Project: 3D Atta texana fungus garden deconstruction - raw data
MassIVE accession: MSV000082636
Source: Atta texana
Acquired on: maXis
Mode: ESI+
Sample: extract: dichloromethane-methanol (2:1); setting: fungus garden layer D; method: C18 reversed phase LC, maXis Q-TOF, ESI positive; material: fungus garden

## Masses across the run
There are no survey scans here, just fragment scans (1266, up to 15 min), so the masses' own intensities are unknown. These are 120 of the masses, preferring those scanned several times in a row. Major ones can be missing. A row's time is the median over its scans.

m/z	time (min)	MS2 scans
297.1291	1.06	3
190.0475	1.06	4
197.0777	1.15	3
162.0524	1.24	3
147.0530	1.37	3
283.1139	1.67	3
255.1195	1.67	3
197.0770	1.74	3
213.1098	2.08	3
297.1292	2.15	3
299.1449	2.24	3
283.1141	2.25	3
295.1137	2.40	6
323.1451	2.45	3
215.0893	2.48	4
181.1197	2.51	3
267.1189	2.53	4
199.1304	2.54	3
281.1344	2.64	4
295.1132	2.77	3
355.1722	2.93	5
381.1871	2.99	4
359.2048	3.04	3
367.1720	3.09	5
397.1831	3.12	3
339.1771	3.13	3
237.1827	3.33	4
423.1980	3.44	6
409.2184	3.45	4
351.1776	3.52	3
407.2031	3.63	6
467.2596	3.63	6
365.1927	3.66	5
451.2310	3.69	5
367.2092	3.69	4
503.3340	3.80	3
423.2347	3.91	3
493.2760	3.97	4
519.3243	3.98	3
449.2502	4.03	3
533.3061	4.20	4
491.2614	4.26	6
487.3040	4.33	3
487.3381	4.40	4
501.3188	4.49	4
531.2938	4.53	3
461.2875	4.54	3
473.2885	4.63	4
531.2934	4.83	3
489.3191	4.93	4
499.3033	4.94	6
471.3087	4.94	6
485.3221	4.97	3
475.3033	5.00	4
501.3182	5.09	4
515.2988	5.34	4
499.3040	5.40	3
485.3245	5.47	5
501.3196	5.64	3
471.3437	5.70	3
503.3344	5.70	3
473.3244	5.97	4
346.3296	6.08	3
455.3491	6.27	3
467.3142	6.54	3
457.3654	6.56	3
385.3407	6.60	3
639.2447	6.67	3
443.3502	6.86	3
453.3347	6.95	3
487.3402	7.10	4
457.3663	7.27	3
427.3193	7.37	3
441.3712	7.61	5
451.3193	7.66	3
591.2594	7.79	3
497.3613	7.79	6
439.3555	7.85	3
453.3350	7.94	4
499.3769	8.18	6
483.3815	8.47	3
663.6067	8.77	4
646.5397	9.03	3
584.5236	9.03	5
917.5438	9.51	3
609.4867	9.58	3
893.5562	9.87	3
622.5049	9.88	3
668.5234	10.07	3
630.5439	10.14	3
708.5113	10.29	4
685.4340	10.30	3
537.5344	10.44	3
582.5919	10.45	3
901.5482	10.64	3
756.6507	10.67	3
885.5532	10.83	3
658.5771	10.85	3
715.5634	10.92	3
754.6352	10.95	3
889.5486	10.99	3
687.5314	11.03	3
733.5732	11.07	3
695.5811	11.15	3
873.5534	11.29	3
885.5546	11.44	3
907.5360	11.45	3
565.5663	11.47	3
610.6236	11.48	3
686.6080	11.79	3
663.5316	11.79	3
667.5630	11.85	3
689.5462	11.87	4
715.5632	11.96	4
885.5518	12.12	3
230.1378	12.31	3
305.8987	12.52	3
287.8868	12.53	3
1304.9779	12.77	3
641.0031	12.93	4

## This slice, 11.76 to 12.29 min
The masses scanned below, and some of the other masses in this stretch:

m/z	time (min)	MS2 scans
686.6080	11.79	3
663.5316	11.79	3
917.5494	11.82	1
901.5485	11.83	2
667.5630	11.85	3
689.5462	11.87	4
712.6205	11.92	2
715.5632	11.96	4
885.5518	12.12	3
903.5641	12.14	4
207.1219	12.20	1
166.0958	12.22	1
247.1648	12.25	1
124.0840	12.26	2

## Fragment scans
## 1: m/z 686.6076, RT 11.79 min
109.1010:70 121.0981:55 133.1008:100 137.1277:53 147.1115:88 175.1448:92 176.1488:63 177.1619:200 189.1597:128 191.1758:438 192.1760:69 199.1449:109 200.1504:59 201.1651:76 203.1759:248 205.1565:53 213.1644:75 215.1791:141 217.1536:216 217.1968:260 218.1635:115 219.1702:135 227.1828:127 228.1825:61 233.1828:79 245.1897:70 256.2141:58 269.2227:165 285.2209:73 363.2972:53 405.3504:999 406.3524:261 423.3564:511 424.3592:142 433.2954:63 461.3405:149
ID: Ion formula C44H80NO4+; adduct and structure open. A better scan would help confirm this. Much of the strong signal is not assigned to this ion.

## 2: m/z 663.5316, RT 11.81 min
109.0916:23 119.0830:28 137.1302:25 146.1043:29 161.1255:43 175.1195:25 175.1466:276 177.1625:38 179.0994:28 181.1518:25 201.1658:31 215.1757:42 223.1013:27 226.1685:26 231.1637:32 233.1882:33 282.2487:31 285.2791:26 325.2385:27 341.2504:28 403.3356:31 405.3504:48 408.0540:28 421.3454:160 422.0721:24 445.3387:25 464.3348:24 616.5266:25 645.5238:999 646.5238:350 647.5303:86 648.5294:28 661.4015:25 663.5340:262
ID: Likely inorganic or metal-containing ion.

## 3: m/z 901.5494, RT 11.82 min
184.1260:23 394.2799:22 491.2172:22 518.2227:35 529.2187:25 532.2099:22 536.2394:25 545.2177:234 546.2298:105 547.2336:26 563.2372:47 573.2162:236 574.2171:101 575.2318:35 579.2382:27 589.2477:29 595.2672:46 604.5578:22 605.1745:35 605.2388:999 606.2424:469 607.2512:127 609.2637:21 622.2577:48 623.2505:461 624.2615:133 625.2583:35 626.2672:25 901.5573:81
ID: Tentatively C=Cc1c(C)c2cc3nc(c4c5[nH]c(cc6nc(cc1[nH]2)C(C=O)=C6CC)c(C)c5C(=O)C4(O)C(=O)OC)C(CCC(=O)OCC=C(C)CCCC(C)CCCC(C)CCCC(C)C)C3C or a related isomer (C55H72N4O7, [M+H]+). Likely class: Tetrapyrroles and derivatives.
Fragment ions:
901.5573: C55H73N4O7+ precursor
623.2505: C35H35N4O7+
605.2388: C35H33N4O6+
595.2672: C37H39O7+
573.2162: C36H31NO6+•
546.2298: C35H32NO5+
545.2177: C33H29N4O4+

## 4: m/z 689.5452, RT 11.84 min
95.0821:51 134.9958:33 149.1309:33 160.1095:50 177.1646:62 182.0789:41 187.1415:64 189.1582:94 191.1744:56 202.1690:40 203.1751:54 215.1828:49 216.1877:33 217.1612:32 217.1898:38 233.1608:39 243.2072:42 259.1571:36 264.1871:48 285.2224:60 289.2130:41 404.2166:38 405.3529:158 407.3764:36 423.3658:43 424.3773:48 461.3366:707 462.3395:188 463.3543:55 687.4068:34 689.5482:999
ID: Tentative composition C44H74NaO4+. Another ion of the same compound would help confirm this.
Fragment ions:
689.5482: C44H74NaO4+ precursor
461.3366: C30H46NaO2+
405.3529: C30H45+
289.2130: C17H30NaO2+
285.2224: C20H29O+
177.1646: C13H21+

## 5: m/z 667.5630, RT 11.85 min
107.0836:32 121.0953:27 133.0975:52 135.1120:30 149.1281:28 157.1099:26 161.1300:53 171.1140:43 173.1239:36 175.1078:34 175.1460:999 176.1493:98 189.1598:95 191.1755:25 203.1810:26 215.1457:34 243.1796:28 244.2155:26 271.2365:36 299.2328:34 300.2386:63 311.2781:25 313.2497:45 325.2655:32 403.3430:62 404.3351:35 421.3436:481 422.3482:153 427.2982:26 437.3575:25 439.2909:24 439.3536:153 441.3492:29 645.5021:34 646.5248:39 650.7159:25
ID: Tentative composition C44H75O4+. A better scan would help confirm this. Much of the strong signal is not assigned to this ion.

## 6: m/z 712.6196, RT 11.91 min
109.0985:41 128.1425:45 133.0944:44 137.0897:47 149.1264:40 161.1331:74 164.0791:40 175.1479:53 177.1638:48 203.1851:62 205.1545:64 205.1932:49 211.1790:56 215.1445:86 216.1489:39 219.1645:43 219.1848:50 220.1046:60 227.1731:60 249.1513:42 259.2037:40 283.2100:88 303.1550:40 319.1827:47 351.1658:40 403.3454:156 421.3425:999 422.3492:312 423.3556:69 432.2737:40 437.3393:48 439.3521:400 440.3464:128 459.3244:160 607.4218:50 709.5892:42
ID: Tentative composition C46H82NO4+. A better scan would help confirm this. Much of the strong signal is not assigned to this ion.

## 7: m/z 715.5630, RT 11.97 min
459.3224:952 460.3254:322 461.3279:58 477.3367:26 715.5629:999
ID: Tentative composition C46H76NaO4+. Another ion of the same compound would help confirm this.
Fragment ions:
715.5629: C46H76NaO4+ precursor
459.3224: C30H44NaO2+

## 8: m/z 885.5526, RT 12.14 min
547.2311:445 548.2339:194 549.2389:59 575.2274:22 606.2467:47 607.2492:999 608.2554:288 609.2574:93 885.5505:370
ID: Ion C55H73N4O6+, likely [M+H]+ of C55H72N4O6; structure open.

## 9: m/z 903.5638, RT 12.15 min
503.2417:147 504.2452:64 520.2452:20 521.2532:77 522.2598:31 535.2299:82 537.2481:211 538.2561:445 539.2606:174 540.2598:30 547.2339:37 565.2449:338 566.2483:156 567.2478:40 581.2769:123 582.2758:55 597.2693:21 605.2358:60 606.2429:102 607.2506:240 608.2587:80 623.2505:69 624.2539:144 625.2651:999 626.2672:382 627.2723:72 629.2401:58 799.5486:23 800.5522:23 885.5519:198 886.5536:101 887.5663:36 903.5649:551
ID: Ion C55H75N4O7+, likely [M+H]+ of C55H74N4O7; structure open. Likely class: Tetrapyrroles and derivatives. A better scan would help confirm this.
Candidates for C55H74N4O7 [M+H]+, with the chance of each:
C=Cc1c(C)c2cc3nc(c4c5nc(cc6[nH]c(cc1[nH]2)c(C)c6CC)C(C)=C5C(=O)OC4(O)C(=O)OC)C(CCC(=O)OCC=C(C)CCCC(C)CCCC(C)CCCC(C)C)C3C 38%
none of these 62%
Fragment ions:
903.5649: C55H75N4O7+ precursor
885.5519: C55H73N4O6+ (loss of H2O)
625.2651: C35H37N4O7+
623.2505: C35H35N4O7+
605.2358: C35H33N4O6+
581.2769: C34H37N4O5+
565.2449: C33H33N4O5+
537.2481: C32H33N4O4+

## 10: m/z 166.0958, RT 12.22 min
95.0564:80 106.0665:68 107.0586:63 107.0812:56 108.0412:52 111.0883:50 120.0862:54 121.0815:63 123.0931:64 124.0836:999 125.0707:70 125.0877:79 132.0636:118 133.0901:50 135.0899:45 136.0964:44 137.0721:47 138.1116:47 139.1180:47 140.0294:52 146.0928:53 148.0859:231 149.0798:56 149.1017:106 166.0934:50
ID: Neutral losses: H2O to 148.0859. Small ions: 107.0812 C3H11N2O2+.

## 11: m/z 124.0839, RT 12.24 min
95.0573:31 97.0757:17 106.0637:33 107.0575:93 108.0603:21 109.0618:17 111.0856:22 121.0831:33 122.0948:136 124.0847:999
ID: Tentative composition C4H11N3Na+. Possibly formed in the source.

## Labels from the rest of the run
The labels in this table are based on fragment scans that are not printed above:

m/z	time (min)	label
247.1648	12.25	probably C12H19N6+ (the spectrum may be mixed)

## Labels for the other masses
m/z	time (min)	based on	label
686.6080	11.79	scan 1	probably C44H80NO4+ (the spectrum may be mixed)
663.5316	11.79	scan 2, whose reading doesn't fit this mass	unlabelled
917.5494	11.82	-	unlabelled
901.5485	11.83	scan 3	tentatively C=Cc1c(C)c2cc3nc(c4c5[nH]c(cc6nc(cc1[nH]2)C(C=O)=C6CC)c(C)c5C(=O)C4(O)C(=O)OC)C(CCC(=O)OCC=C(C)CCCC(C)CCCC(C)CCCC(C)C)C3C or an isomer, C55H72N4O7 [M+H]+
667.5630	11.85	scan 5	tentatively C44H75O4+ (the spectrum may be mixed)
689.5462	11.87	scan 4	tentatively C44H74NaO4+
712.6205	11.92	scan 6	tentatively C46H82NO4+ (the spectrum may be mixed)
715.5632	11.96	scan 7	tentatively C46H76NaO4+
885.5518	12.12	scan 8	probably C55H72N4O6 [M+H]+
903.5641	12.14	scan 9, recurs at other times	probably C55H74N4O7 [M+H]+ (perhaps background, or a peak's tail)
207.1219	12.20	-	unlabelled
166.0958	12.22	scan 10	unlabelled
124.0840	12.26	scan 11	tentatively C4H11N3Na+